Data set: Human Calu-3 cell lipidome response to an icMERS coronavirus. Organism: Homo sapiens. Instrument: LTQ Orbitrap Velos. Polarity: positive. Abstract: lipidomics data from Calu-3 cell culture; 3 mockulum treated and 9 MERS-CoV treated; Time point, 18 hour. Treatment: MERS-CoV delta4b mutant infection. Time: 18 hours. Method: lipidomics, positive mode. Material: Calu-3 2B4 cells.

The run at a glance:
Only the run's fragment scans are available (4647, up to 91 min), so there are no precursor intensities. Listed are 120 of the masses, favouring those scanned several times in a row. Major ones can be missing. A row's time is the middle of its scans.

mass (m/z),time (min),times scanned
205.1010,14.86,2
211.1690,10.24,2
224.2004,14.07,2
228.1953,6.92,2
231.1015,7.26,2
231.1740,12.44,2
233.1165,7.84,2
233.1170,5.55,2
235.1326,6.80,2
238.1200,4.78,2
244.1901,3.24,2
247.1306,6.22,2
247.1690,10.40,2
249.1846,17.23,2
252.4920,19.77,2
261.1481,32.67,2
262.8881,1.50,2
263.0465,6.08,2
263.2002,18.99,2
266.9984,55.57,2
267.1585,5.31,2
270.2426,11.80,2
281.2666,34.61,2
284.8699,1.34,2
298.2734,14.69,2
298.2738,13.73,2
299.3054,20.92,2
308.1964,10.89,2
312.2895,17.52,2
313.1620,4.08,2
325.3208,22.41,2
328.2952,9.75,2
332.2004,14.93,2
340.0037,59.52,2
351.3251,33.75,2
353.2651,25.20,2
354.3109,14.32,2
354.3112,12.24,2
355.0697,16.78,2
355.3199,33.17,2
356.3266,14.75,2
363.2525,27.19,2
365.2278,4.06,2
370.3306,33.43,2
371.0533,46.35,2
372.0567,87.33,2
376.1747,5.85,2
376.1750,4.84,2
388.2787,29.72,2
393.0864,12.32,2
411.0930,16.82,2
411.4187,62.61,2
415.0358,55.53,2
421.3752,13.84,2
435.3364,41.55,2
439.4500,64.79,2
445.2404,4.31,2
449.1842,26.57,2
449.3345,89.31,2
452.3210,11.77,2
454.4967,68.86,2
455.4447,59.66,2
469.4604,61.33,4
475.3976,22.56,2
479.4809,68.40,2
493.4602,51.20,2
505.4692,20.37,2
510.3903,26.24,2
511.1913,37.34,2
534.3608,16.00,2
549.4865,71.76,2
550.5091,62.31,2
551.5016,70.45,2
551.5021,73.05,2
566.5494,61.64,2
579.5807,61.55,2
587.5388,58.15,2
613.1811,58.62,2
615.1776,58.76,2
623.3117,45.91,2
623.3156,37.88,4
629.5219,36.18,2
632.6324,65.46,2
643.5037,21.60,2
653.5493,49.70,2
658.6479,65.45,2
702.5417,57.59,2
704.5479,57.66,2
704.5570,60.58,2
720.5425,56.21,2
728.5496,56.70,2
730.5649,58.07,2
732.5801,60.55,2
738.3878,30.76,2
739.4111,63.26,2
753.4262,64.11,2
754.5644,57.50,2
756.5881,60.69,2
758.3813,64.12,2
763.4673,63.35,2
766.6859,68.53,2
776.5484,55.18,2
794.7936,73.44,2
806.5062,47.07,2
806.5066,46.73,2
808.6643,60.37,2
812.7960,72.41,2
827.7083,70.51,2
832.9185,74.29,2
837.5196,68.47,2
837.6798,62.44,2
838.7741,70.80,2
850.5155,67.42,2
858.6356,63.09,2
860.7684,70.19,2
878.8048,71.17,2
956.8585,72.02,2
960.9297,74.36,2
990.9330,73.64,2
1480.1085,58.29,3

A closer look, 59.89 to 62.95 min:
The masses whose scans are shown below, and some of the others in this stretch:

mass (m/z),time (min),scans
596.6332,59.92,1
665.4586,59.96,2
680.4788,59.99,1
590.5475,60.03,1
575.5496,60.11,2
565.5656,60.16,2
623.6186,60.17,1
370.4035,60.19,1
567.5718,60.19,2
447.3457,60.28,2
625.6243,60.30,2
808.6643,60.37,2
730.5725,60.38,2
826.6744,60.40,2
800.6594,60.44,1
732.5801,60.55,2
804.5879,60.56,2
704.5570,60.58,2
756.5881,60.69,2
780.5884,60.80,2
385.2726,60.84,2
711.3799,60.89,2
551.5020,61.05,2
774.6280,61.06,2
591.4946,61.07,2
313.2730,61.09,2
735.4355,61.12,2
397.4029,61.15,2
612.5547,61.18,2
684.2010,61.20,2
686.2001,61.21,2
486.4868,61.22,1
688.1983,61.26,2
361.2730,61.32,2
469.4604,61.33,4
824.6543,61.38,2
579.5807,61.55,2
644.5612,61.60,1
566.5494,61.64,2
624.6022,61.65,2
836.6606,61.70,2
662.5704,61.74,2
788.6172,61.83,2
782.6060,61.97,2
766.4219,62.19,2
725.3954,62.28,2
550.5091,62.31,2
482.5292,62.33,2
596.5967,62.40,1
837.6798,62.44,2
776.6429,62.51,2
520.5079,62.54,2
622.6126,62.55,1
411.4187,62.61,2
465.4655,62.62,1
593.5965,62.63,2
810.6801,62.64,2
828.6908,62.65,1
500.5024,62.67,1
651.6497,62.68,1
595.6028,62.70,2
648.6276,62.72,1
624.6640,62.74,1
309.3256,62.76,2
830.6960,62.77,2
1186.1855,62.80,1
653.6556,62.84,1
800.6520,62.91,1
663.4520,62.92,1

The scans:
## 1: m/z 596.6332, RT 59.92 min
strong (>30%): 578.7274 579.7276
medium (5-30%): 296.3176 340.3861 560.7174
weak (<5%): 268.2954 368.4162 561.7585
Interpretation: Best ion formula, uncertain: C39H82NO2+. This scan alone may not settle the call.

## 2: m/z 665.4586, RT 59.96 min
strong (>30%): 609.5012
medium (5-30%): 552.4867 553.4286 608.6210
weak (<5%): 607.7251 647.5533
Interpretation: Best ion formula, uncertain: C42H64O4P+. What was isolated is the M+2 isotope of that ion.

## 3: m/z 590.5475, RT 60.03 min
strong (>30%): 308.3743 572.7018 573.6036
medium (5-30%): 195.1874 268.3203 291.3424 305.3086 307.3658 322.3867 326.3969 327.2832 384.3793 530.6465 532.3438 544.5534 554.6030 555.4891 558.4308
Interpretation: The ion is C36H73NNaO3+. Another ion of the same compound would help confirm this.

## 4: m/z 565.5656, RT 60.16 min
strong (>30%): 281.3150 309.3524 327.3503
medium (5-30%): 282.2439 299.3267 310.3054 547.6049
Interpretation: The ion is C36H73N2O2+. This scan alone may not settle the call. Much of the strong signal is not assigned to this ion.

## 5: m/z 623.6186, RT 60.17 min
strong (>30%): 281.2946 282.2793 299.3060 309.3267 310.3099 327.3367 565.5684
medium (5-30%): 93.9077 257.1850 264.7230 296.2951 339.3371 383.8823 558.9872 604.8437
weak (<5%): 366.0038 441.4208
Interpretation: Best ion formula, uncertain: C38H79N4O2+. This scan alone may not settle the call.
Annotated peaks:
  281.2946 C18H37N2+
  282.2793 C18H36NO+
  296.2951 C19H38NO+
  299.3060 C18H39N2O+
  309.3267 C20H41N2+
  310.3099 C20H40NO+
  327.3367 C20H43N2O+
  339.3371 C21H43N2O+
  565.5684 C36H73N2O2+
Chance of each structure for C38H78N4O2 [M+H]+:
  0.27 CCCCCCCCCCCCCCCC(=O)NCCNCCNCCNC(=O)CCCCCCCCCCCCCCC
  0.73 something else

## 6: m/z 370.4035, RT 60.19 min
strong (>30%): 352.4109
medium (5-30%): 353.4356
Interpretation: Best ion formula, uncertain: C24H52NO+. This scan alone may not settle the call. Much of the strong signal is not assigned to this ion.

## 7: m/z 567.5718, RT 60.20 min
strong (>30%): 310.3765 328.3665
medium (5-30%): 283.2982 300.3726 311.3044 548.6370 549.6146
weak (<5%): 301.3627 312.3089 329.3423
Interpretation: The ion is C36H73N2O2+. What was isolated is the M+2 isotope of that ion.

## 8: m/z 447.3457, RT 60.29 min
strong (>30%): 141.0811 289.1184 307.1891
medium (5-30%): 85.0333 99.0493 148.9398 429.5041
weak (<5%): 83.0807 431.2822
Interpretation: Likely formula C28H46O4 ([M+H]+, ion C28H47O4+). Much of the strong signal is not assigned to this ion.

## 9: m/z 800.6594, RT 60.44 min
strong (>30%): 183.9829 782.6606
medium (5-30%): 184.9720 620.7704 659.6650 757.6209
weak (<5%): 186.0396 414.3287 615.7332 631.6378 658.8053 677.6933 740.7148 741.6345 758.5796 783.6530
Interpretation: Best ion formula, uncertain: C46H90NO9+.

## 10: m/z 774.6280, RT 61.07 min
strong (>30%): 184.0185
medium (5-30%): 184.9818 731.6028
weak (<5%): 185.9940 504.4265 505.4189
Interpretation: Best ion formula, uncertain: C44H87NO7P+. What was isolated is the M+2 isotope of that ion.

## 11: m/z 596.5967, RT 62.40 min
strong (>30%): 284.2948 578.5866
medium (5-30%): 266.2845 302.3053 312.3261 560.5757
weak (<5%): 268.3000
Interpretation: C38H77NO3, seen as [M+H]+: Cer 38:0;O2. Sum composition; the individual chains are not resolved. Compound class: ceramide.
Annotated peaks:
  266.2845 C18H36N+
  284.2948 C18H38NO+
  302.3053 C18H40NO2+
  312.3261 C20H42NO+
  560.5757 C38H74NO+
  578.5866 C38H76NO2+

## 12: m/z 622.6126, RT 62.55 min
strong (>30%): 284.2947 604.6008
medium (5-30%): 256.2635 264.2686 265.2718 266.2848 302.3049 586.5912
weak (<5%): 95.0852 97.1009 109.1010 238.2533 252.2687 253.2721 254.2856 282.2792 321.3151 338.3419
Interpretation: Likely formula C40H79NO3 ([M+H]+, ion C40H80NO3+). Class: Sphingolipids.
Annotated peaks:
  95.0852 C7H11+
  256.2635 C16H34NO+
  264.2686 C18H34N+
  266.2848 C18H36N+
  284.2947 C18H38NO+
  302.3049 C18H40NO2+
  586.5912 C40H76NO+
  604.6008 C40H78NO2+

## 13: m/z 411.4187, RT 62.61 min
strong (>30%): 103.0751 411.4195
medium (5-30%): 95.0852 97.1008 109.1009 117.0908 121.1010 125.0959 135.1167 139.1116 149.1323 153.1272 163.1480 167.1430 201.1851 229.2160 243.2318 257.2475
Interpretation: The ion is C27H55O2+. Class: Fatty Acyls.
Annotated peaks:
  95.0852 C7H11+
  97.1008 C7H13+
  103.0751 C5H11O2+
  109.1009 C8H13+
  117.0908 C6H13O2+
  121.1010 C9H13+
  125.0959 C8H13O+
  135.1167 C10H15+
  139.1116 C9H15O+
  149.1323 C11H17+
  153.1272 C10H17O+
  163.1480 C12H19+
  167.1430 C11H19O+
  201.1851 C12H25O2+
  229.2160 C14H29O2+
  243.2318 C15H31O2+
  257.2475 C16H33O2+
  411.4195 C27H55O2+ precursor

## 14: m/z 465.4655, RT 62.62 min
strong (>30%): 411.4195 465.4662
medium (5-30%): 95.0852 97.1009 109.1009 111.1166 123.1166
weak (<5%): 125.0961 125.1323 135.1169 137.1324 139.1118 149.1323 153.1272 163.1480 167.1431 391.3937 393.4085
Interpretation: Best ion formula, uncertain: C31H61O2+. Another ion of the same compound would help confirm this.
Annotated peaks:
  95.0852 C7H11+
  97.1009 C7H13+
  109.1009 C8H13+
  111.1166 C8H15+
  123.1166 C9H15+
  125.0961 C8H13O+
  125.1323 C9H17+
  135.1169 C10H15+
  137.1324 C10H17+
  139.1118 C9H15O+
  149.1323 C11H17+
  153.1272 C10H17O+
  163.1480 C12H19+
  167.1431 C11H19O+
  391.3937 C27H51O+
  393.4085 C27H53O+
  411.4195 C27H55O2+
  465.4662 C31H61O2+ precursor

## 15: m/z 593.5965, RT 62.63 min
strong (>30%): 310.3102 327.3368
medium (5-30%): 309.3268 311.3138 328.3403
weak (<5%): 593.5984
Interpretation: The ion is C38H77N2O2+. Class: Fatty Acyls.
Annotated peaks:
  309.3268 C20H41N2+
  310.3102 C20H40NO+
  327.3368 C20H43N2O+
  593.5984 C38H77N2O2+ precursor

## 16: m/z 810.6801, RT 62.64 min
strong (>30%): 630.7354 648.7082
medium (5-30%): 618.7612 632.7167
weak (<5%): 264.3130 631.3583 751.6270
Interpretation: The ion is C48H92NO8+. This scan alone may not settle the call. Much of the strong signal is not assigned to this ion.

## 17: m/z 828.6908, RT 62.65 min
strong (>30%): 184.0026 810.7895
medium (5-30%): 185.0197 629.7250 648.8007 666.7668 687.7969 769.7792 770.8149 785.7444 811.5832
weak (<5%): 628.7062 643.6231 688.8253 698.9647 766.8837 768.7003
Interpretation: Best ion formula, uncertain: C48H94NO9+. This scan alone may not settle the call. Much of the strong signal is not assigned to this ion.

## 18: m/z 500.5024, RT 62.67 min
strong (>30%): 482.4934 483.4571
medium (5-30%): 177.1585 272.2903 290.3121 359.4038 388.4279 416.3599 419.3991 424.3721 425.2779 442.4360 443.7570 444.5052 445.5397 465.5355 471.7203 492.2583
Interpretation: Best ion formula, uncertain: C31H66NO3+. Much of the strong signal is not assigned to this ion.

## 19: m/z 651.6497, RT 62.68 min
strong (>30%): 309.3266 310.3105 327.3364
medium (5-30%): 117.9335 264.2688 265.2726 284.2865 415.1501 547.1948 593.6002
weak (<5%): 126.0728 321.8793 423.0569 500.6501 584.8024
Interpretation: Reads as inorganic or metal-containing ion. This scan alone may not settle the call.

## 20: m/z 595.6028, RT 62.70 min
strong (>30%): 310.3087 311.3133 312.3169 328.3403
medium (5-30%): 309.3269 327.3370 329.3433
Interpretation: Best ion formula, uncertain: C38H77N2O2+. What was isolated is the M+2 isotope of that ion.

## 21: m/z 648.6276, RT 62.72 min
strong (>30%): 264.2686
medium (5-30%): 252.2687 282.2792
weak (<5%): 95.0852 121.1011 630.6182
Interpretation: ceramide; Cer 18:1;O2/24:1; C42H81NO3; [M+H]+. Double-bond positions are not determined.
Annotated peaks:
  252.2687 C17H34N+
  264.2686 C18H34N+
  282.2792 C18H36NO+
  630.6182 C42H80NO2+

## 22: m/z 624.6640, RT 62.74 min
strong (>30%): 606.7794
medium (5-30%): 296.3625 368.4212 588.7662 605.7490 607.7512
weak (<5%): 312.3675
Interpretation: Best ion formula, uncertain: C41H86NO2+. This scan alone may not settle the call.

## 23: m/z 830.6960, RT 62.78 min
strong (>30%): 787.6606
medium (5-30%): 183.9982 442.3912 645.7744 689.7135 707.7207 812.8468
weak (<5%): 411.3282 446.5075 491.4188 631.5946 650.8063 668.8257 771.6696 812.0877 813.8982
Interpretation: The ion is C48H97NO7P+. This scan alone may not settle the call.

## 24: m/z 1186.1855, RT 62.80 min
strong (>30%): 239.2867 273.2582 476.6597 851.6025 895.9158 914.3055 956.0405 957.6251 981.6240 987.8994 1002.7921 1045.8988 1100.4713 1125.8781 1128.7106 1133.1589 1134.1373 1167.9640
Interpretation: Best ion formula, uncertain: C76H153N4O4+. Another ion of the same compound would help confirm this. Much of the strong signal is not assigned to this ion.

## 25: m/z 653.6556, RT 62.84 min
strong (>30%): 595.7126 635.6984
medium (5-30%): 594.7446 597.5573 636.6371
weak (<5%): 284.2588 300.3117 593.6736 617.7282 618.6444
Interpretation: Reads as inorganic or metal-containing ion.

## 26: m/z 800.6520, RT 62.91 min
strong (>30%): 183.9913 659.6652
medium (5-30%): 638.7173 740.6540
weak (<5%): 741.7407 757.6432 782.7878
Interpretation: Best ion formula, uncertain: C46H91NO7P+. This scan alone may not settle the call.
Annotated peaks:
  183.9913 C7H5O4P+•

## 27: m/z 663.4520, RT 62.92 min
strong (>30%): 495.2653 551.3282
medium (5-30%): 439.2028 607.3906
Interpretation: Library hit: Tris(2,4-di-tert-butylphenyl)phosphate; C42H63O4P; [M+H]+; CC(C)(C)c1ccc(OP(=O)(Oc2ccc(C(C)(C)C)cc2C(C)(C)C)Oc2ccc(C(C)(C)C)cc2C(C)(C)C)c(C(C)(C)C)c1. (Organic acids and derivatives > Organic phosphoric acids and derivatives).
Annotated peaks:
  439.2028 C26H32O4P+
  495.2653 C30H40O4P+
  551.3282 C34H48O4P+
  607.3906 C38H56O4P+

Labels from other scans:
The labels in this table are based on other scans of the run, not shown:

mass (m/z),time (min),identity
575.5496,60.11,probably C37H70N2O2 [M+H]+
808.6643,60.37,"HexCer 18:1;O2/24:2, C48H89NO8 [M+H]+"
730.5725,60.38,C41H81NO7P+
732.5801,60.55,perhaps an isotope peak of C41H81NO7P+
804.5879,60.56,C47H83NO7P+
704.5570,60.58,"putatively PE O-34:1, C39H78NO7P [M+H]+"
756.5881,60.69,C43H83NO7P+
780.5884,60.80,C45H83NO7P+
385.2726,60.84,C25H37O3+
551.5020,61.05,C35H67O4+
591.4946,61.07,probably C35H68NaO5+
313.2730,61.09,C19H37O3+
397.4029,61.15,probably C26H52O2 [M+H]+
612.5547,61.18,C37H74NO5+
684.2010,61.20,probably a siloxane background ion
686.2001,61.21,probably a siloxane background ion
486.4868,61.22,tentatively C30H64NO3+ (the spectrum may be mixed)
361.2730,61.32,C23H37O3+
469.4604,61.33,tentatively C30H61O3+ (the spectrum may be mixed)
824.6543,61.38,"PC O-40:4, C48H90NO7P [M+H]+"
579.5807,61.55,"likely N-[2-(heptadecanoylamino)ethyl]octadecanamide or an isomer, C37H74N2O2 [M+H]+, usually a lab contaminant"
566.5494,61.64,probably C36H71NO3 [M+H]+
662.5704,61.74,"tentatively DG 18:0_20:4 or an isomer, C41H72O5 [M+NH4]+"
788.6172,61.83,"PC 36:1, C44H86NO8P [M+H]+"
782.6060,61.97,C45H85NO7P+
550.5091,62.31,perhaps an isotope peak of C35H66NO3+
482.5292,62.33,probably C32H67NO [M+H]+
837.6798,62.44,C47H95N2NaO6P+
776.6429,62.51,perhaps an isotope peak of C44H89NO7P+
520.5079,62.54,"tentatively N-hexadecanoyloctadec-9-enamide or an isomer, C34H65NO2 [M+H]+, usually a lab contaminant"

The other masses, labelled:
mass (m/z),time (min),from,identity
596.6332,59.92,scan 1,tentatively C39H82NO2+
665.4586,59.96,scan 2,perhaps an isotope peak of C42H64O4P+
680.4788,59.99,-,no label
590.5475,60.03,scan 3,probably C36H73NNaO3+
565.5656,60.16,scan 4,probably C36H73N2O2+ (the spectrum may be mixed)
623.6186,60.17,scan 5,tentatively C38H79N4O2+
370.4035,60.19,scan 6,tentatively C24H52NO+ (the spectrum may be mixed)
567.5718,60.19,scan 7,perhaps an isotope peak of C36H73N2O2+
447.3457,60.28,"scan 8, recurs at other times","probably C28H46O4 [M+H]+ (the spectrum may be mixed) (perhaps background, or a peak's tail)"
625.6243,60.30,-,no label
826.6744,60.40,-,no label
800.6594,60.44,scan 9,tentatively C46H90NO9+
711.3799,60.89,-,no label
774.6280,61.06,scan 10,perhaps an isotope peak of C44H87NO7P+
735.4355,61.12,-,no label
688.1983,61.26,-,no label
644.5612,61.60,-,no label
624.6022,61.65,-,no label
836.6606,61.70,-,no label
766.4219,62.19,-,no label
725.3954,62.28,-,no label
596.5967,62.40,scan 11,"putatively Cer 38:0;O2, C38H77NO3 [M+H]+"
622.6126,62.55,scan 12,probably C40H79NO3 [M+H]+
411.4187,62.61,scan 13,C27H55O2+
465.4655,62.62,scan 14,tentatively C31H61O2+
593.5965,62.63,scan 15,C38H77N2O2+
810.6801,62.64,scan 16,probably C48H92NO8+ (the spectrum may be mixed)
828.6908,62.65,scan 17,tentatively C48H94NO9+ (the spectrum may be mixed)
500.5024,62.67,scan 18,tentatively C31H66NO3+ (the spectrum may be mixed)
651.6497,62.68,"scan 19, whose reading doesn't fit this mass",no label
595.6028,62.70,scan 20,perhaps an isotope peak of C38H77N2O2+
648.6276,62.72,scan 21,"Cer 18:1;O2/24:1, C42H81NO3 [M+H]+"
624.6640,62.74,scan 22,tentatively C41H86NO2+
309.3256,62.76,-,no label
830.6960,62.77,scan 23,probably C48H97NO7P+
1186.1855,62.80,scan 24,tentatively C76H153N4O4+ (the spectrum may be mixed)
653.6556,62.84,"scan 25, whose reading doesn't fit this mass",no label
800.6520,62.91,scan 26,tentatively C46H91NO7P+
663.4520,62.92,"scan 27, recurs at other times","putatively Tris(2,4-di-tert-butylphenyl)phosphate, C42H63O4P [M+H]+, usually a lab contaminant (perhaps background, or a peak's tail)"